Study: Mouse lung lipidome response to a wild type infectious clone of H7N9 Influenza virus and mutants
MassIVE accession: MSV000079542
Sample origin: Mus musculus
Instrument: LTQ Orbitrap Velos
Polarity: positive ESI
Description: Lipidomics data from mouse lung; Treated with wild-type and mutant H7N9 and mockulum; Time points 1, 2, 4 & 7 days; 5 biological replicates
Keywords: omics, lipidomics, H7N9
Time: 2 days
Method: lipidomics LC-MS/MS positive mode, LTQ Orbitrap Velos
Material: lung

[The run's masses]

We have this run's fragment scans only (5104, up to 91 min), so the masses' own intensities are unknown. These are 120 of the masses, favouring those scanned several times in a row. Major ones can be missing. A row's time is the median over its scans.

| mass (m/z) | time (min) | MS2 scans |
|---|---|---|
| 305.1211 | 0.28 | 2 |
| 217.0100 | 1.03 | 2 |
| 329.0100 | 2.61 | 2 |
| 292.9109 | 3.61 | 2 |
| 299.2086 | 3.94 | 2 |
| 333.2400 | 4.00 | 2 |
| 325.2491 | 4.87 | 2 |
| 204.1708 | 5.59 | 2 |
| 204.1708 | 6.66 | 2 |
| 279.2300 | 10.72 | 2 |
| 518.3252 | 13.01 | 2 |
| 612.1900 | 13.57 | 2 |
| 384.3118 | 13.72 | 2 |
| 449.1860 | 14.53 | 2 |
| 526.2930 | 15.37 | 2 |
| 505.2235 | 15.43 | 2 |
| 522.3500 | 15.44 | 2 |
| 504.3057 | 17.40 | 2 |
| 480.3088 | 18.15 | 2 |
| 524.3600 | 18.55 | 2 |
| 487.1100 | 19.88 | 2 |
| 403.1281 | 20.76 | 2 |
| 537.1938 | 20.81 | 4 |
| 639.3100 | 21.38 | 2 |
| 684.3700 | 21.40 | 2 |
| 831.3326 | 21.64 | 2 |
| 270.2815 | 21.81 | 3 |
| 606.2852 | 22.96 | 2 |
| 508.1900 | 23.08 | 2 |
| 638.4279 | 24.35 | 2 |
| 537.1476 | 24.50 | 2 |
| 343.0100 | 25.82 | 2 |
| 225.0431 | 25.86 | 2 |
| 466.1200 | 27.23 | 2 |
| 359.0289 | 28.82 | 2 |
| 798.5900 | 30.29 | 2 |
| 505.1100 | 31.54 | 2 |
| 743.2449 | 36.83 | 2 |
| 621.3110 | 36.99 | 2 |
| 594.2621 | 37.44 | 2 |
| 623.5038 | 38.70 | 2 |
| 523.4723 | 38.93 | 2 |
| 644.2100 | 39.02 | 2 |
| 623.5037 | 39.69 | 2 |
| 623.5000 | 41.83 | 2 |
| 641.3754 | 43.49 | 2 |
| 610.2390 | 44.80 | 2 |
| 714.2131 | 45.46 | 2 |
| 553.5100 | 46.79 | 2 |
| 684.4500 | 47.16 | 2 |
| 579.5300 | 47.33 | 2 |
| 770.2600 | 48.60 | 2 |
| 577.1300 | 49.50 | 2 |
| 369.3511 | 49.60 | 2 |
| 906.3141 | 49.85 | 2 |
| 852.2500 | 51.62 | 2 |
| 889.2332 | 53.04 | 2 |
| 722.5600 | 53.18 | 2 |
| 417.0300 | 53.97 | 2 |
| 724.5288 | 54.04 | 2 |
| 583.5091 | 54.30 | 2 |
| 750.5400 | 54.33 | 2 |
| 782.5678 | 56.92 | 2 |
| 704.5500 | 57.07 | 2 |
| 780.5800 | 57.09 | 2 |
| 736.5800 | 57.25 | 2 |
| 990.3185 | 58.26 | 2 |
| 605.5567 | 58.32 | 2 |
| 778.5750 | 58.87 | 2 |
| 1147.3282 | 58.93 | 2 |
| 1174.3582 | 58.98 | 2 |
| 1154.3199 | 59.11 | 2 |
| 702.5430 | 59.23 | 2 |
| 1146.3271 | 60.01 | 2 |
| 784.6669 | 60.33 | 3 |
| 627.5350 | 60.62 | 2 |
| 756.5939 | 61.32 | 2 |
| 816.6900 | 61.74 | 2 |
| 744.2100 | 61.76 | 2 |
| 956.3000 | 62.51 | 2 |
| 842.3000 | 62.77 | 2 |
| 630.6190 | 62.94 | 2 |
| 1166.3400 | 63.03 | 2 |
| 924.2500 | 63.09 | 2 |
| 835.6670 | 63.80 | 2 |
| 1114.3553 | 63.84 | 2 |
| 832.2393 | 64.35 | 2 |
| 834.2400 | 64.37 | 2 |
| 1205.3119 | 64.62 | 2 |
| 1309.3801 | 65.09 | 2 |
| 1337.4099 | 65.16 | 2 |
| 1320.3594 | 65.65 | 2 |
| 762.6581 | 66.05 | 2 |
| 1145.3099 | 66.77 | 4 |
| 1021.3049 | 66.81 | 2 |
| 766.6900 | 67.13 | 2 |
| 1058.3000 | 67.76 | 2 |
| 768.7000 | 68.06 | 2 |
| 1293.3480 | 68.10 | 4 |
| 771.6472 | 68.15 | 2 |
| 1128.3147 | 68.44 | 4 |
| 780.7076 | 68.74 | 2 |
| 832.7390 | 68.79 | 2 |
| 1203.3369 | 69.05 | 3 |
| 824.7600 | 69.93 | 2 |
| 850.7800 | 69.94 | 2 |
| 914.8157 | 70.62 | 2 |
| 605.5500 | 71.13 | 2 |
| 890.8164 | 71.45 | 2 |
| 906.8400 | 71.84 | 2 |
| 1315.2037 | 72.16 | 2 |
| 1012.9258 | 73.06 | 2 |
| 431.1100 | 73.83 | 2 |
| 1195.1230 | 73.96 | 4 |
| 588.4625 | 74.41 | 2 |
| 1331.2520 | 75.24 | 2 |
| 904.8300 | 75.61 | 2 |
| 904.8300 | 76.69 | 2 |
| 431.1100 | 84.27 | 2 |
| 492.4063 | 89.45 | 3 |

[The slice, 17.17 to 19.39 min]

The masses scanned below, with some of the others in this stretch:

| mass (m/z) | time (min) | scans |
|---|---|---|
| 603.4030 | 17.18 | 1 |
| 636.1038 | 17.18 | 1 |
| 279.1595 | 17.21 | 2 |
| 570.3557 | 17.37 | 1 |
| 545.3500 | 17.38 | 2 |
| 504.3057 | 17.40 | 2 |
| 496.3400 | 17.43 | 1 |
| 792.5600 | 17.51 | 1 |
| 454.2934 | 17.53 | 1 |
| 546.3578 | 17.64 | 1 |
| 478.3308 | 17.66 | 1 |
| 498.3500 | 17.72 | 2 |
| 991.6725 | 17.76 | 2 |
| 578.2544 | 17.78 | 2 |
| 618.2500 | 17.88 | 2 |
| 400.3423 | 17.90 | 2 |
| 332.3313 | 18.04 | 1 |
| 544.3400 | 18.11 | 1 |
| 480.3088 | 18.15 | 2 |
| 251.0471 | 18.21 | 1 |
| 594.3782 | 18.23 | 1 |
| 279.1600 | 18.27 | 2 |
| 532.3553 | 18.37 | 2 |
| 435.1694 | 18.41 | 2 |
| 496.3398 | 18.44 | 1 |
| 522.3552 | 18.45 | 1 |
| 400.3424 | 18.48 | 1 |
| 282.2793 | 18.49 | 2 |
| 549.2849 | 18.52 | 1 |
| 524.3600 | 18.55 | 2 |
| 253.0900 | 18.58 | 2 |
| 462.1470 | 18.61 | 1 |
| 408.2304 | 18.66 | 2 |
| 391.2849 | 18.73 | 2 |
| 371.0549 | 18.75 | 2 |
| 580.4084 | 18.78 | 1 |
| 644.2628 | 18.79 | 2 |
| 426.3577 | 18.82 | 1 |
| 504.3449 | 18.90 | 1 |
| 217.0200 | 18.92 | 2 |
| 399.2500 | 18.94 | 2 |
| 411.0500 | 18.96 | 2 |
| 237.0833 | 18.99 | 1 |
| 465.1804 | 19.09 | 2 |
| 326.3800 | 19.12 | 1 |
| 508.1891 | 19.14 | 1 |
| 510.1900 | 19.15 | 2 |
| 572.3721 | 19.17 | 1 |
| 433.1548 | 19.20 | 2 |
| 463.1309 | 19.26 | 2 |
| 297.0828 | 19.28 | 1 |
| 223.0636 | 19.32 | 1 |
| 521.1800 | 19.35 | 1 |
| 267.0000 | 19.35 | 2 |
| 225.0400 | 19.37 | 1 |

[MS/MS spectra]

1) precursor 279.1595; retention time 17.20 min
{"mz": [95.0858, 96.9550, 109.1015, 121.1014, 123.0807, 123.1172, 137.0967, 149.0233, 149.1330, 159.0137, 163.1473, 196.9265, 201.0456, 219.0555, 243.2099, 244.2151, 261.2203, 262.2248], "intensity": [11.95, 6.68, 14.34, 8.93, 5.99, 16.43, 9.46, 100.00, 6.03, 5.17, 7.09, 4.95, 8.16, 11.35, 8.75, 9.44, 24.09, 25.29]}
C16H23O4+; most likely C16H22O4 as [M+H]+. No structure assigned. Class: Benzene and substituted derivatives. This scan alone may not settle the call.
Peaks:
  149.1330: C11H17+
  149.0233: C8H5O3+
  137.0967: C9H13O+
  123.1172: C9H15+
  123.0807: C8H11O+
  121.1014: C9H13+
  109.1015: C8H13+
  95.0858: C7H11+

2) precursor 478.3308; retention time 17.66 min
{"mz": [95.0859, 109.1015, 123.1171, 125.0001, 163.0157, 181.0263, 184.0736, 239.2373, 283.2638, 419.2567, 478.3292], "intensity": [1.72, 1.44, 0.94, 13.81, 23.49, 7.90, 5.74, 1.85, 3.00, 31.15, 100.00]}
Likely the lipid LPC O-16:2 (C24H48NO6P, [M+H]+).
Peaks:
  478.3292: C24H49NO6P+ precursor
  419.2567: C21H40O6P+ loss of C3H9N
  283.2638: C18H35O2+
  239.2373: C16H31O+
  184.0736: C5H15NO4P+
  181.0263: C5H10O5P+
  163.0157: C5H8O4P+
  125.0001: C2H6O4P+
  109.1015: C8H13+
  95.0859: C7H11+

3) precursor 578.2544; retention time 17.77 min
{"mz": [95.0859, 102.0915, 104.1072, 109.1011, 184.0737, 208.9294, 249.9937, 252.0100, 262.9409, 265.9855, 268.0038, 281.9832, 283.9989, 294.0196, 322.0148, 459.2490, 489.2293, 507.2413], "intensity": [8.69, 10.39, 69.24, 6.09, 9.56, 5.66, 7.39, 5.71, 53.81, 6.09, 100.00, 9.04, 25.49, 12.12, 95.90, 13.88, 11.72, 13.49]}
Fragments with one fitting formula: 109.1011 C8H13+, 104.1072 C5H14NO+, 102.0915 C5H12NO+, 95.0859 C7H11+.

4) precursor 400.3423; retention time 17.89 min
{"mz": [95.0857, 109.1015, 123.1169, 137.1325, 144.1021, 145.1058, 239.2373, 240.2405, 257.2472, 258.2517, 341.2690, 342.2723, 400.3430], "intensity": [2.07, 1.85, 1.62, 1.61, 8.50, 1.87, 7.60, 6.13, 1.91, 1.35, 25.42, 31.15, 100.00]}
Composition C23H46NO4+; not identified further. Class: Fatty Acyls.
Peaks:
  400.3430: C23H46NO4+ precursor
  341.2690: C20H37O4+ loss of C3H9N
  257.2472: C16H33O2+
  239.2373: C16H31O+
  144.1021: C7H14NO2+
  137.1325: C10H17+
  123.1169: C9H15+
  109.1015: C8H13+
  95.0857: C7H11+

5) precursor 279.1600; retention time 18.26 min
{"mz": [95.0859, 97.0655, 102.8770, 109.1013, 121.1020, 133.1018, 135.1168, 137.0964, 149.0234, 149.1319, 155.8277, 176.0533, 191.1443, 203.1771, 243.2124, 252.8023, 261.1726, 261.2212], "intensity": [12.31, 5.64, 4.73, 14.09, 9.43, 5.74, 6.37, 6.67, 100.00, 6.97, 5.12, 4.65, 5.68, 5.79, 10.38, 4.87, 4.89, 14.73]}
C16H23O4+; most likely C16H22O4 as [M+H]+. No structure assigned. This scan alone may not settle the call.
Peaks:
  191.1443: C13H19O+ loss of C3H4O3
  149.1319: C11H17+
  149.0234: C8H5O3+
  137.0964: C9H13O+
  135.1168: C10H15+
  133.1018: C10H13+
  121.1020: C9H13+
  109.1013: C8H13+
  97.0655: C6H9O+
  95.0859: C7H11+
Candidates for C16H22O4 [M+H]+, with the chance of each:
  0.27 Dibutyl phthalate, CCCCOC(=O)c1ccccc1C(=O)OCCCC
  0.05 Diisobutyl phthalate, CC(C)COC(=O)c1ccccc1C(=O)OCC(C)C
  0.68 other

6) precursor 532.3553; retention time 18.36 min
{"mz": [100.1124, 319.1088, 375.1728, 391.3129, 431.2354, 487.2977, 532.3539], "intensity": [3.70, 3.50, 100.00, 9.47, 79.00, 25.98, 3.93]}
Mass differences fit C2H7N to 487.2977. Candidate ion formulas, none certain: C31H51NO4P+, score 0.82. If right, neutral C31H50NO4P, [M+H]+. Under C31H51NO4P+: assigned ions: 487.2977 C29H44O4P+, 431.2354 C25H36O4P+, 375.1728 C21H28O4P+.

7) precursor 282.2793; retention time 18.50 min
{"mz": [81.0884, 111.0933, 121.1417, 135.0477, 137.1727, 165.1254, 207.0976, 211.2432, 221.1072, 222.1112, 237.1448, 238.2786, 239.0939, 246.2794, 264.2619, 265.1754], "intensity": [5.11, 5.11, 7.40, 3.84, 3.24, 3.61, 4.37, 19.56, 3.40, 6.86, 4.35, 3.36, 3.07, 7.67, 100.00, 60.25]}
Best ion formula, uncertain: C18H36NO+. Some main peaks are unassigned, so the spectrum may be mixed.

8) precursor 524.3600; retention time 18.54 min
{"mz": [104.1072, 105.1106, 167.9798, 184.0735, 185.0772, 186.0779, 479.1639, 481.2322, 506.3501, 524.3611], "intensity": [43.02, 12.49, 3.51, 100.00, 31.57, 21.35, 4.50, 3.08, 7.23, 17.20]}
Best ion formula, uncertain: C26H53NO7P+. The selected precursor is its M+2 isotope peak.

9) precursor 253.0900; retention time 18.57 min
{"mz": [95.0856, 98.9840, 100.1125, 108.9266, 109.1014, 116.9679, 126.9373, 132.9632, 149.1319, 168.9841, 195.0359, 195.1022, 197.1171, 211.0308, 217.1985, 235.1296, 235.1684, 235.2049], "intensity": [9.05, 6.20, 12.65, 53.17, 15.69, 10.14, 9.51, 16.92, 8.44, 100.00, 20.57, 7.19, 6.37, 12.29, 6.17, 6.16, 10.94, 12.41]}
Fragments with one fitting formula: 109.1014 C8H13+, 95.0856 C7H11+.

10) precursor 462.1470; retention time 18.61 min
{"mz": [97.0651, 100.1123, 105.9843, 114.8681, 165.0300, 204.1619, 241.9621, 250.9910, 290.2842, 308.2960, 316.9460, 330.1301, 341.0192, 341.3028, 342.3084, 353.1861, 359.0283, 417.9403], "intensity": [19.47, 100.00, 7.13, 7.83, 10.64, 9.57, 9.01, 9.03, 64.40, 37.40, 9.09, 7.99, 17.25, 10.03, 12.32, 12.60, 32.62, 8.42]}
Fragments with one fitting formula: 100.1123 C6H14N+, 97.0651 C6H9O+.

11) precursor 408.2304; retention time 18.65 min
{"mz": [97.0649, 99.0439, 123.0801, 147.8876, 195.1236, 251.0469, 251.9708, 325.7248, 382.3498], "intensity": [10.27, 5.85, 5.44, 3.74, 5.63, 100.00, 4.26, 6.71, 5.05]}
[M+NH4]+ of C22H31O4P; probably Isodecyl diphenyl phosphate, CC(C)CCCCCCCOP(=O)(Oc1ccccc1)Oc1ccccc1 or a near isomer.
Peaks:
  251.0469: C12H12O4P+
  123.0801: C8H11O+
  97.0649: C6H9O+
Candidates for C22H31O4P [M+NH4]+, with the chance of each:
  0.50 Isodecyl diphenyl phosphate, CC(C)CCCCCCCOP(=O)(Oc1ccccc1)Oc1ccccc1
  0.50 other

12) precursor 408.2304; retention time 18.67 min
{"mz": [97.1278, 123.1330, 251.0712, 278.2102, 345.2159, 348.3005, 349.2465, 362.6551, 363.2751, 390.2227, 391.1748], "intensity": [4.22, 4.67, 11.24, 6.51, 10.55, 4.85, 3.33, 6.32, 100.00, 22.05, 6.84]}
Best ion formula, uncertain: C22H35NO4P+. This scan alone may not settle the call. Some main peaks are unassigned, so the spectrum may be mixed.

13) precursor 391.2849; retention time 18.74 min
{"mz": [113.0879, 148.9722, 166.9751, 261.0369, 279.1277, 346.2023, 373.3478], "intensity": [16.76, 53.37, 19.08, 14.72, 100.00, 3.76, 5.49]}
Best ion formula, uncertain: C24H39O4+. This scan alone may not settle the call. Some main peaks are unassigned, so the spectrum may be mixed.

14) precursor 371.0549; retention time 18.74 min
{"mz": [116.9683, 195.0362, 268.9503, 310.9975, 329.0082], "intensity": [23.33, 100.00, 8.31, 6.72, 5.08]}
Likely metal adduct ion.

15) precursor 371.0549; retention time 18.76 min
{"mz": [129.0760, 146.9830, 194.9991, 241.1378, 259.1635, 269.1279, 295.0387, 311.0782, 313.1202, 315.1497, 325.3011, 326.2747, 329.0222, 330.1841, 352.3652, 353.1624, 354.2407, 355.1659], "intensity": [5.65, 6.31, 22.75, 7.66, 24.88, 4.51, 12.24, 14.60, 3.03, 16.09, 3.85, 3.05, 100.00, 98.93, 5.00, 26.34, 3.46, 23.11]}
Likely metal adduct ion. This scan alone may not settle the call.

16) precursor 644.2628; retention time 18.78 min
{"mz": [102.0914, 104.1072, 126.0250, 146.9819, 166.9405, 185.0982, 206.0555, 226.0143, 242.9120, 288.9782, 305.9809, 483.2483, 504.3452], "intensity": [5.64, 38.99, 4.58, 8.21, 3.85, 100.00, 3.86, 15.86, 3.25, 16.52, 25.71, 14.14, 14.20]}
Fragments with one fitting formula: 104.1072 C5H14NO+, 102.0914 C5H12NO+.

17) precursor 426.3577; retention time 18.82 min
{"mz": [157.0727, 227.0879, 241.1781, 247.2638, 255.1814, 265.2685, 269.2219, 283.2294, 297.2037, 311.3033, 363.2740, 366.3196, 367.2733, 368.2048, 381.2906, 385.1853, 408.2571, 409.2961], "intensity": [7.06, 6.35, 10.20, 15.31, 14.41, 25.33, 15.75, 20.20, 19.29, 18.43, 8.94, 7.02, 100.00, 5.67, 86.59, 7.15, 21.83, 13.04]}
Composition C25H48NO4+; not identified further. This scan alone may not settle the call.

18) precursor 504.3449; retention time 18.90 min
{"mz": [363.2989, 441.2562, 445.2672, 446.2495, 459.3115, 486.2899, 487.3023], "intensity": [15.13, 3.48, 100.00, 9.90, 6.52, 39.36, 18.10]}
Best ion formula, uncertain: C26H51NO6P+. This scan alone may not settle the call.

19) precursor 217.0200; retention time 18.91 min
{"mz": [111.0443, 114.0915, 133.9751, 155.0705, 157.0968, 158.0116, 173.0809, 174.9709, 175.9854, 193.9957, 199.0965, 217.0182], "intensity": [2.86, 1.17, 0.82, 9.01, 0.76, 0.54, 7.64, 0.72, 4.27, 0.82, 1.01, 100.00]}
No annotation.

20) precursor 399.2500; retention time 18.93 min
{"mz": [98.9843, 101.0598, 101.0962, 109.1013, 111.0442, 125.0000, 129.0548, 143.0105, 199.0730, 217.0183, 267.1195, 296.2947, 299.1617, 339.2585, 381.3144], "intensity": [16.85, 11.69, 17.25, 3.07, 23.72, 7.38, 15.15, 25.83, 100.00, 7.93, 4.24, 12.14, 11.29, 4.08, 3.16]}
[M+H]+ of C18H39O7P; probably Tri(butoxyethyl)phosphate, CCCCOCCOP(=O)(OCCOCCCC)OCCOCCCC or a near isomer. Class: Organic phosphoric acids and derivatives.
Peaks:
  299.1617: C12H28O6P+
  199.0730: C6H16O5P+
  143.0105: C2H8O5P+
  129.0548: C6H9O3+
  125.0000: C2H6O4P+
  111.0442: C6H7O2+
  101.0962: C6H13O+
  101.0598: C5H9O2+
  98.9843: H4O4P+
Candidates for C18H39O7P [M+H]+, with the chance of each:
  0.44 Tri(butoxyethyl)phosphate, CCCCOCCOP(=O)(OCCOCCCC)OCCOCCCC
  0.56 other

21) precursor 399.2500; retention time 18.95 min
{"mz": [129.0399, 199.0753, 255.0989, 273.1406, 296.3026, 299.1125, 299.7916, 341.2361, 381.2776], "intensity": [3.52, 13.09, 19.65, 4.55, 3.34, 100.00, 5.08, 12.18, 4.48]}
Best ion formula, uncertain: C18H40O7P+. Some main peaks are unassigned, so the spectrum may be mixed.

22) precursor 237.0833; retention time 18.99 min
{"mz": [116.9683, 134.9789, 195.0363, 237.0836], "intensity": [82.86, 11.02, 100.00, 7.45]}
Likely inorganic or metal-containing ion.

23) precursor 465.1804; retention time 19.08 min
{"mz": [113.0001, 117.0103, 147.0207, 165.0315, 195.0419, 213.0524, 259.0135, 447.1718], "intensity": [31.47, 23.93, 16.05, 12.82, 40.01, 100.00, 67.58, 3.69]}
Candidate ion formulas, none certain: C20H35O8P2+, score 0.55. If right, neutral C20H34O8P2, [M+H]+. Under C20H35O8P2+: peaks explained: 259.0135 C6H13O7P2+, 195.0419 C6H12O5P+, 165.0315 C5H10O4P+, 147.0207 C5H8O3P+, 113.0001 CH6O4P+.

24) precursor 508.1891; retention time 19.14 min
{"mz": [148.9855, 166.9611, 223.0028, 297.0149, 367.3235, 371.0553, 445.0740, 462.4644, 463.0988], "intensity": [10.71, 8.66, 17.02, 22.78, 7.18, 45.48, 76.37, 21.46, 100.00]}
Likely siloxane background ion. This scan alone may not settle the call.

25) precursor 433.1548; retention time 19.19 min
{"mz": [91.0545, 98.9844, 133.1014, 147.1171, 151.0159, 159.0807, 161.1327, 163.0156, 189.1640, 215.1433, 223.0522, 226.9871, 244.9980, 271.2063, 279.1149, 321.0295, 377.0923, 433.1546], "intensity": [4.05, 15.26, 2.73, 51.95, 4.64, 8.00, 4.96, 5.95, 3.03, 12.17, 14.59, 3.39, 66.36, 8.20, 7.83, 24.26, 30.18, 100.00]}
Mass differences fit C4H8 to 377.0923. Fragments with one fitting formula: 161.1327 C12H17+, 147.1171 C11H15+, 91.0545 C7H7+.

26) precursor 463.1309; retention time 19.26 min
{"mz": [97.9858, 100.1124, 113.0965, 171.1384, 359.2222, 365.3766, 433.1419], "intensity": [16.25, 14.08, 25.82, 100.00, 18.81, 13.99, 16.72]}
Fragments with one fitting formula: 171.1384 C10H19O2+, 113.0965 C7H13O+, 100.1124 C6H14N+. Candidate ion formulas, none certain: C16H23N4O12+, score 0.11.

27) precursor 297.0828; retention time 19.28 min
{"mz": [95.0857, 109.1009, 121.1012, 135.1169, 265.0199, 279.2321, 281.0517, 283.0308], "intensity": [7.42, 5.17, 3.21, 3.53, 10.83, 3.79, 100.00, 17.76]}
Likely siloxane background ion.

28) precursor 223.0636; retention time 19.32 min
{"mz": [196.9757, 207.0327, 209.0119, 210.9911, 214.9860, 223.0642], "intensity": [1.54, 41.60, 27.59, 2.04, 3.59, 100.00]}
Likely siloxane background ion.

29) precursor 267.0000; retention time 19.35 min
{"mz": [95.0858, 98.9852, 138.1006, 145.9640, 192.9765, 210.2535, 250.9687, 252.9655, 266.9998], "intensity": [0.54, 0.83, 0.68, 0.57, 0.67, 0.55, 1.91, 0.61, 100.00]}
Likely inorganic or metal-containing ion.

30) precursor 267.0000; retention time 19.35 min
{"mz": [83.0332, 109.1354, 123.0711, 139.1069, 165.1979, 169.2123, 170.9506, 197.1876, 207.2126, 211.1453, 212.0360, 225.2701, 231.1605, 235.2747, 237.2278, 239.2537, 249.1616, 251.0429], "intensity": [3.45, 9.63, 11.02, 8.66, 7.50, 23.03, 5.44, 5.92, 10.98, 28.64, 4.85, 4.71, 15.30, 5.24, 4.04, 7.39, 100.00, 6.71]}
Likely inorganic or metal-containing ion. This scan alone may not settle the call.

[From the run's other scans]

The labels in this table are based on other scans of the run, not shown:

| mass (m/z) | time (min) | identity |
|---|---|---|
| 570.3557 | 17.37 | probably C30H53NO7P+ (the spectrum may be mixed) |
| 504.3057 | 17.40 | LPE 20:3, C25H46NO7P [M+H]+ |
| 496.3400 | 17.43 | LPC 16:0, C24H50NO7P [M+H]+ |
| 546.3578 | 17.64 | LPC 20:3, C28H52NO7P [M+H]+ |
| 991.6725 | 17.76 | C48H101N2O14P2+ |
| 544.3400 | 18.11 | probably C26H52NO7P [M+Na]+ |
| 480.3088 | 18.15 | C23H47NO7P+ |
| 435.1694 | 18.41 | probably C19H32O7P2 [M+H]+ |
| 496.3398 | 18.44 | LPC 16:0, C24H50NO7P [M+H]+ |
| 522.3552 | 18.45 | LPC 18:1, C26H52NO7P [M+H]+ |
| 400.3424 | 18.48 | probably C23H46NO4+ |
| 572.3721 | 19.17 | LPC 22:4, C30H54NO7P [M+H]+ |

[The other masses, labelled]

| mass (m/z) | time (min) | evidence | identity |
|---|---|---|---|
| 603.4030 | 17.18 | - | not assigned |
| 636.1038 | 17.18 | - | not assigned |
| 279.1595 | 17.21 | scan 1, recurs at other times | probably C16H22O4 [M+H]+ (perhaps background, or a peak's tail) |
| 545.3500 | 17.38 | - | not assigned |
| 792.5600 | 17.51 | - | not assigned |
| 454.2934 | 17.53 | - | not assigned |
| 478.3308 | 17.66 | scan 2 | likely LPC O-16:2, C24H48NO6P [M+H]+ |
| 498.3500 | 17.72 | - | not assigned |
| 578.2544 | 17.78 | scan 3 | not assigned |
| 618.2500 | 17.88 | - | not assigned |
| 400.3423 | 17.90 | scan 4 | C23H46NO4+ |
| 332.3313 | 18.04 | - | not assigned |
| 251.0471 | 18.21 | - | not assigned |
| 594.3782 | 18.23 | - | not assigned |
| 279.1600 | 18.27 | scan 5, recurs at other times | probably C16H22O4 [M+H]+ (perhaps background, or a peak's tail) |
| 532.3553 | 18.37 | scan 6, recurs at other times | not assigned (perhaps background, or a peak's tail) |
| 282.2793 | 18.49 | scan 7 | tentatively C18H36NO+ (the spectrum may be mixed) |
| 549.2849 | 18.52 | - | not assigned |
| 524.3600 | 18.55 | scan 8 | perhaps an isotope peak of C26H53NO7P+ |
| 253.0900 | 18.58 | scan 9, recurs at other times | not assigned (perhaps background, or a peak's tail) |
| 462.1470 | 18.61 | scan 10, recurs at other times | not assigned (perhaps background, or a peak's tail) |
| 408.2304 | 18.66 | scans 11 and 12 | likely Isodecyl diphenyl phosphate or an isomer, C22H31O4P [M+NH4]+, usually a lab contaminant |
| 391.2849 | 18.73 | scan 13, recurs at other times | tentatively C24H39O4+ (the spectrum may be mixed) (perhaps background, or a peak's tail) |
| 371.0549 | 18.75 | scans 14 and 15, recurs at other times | probably a metal adduct ion (perhaps background, or a peak's tail) |
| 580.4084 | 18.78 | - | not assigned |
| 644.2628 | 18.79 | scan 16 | not assigned |
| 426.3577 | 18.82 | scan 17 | probably C25H48NO4+ |
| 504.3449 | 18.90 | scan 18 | tentatively C26H51NO6P+ |
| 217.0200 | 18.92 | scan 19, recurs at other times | not assigned (perhaps background, or a peak's tail) |
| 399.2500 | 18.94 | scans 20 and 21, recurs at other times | likely Tri(butoxyethyl)phosphate or an isomer, C18H39O7P [M+H]+, usually a lab contaminant (perhaps background, or a peak's tail) |
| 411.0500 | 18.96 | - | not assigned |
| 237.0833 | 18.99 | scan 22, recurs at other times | probably an inorganic or metal-containing ion (perhaps background, or a peak's tail) |
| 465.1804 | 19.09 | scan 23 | not assigned |
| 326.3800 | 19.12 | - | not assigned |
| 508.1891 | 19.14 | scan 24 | probably a siloxane background ion |
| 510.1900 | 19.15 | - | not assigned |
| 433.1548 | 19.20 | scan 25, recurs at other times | not assigned (perhaps background, or a peak's tail) |
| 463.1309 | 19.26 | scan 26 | not assigned |
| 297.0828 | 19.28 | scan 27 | probably a siloxane background ion |
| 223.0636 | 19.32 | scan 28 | probably a siloxane background ion |
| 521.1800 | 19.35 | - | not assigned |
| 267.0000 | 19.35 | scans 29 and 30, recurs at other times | probably an inorganic or metal-containing ion (perhaps background, or a peak's tail) |
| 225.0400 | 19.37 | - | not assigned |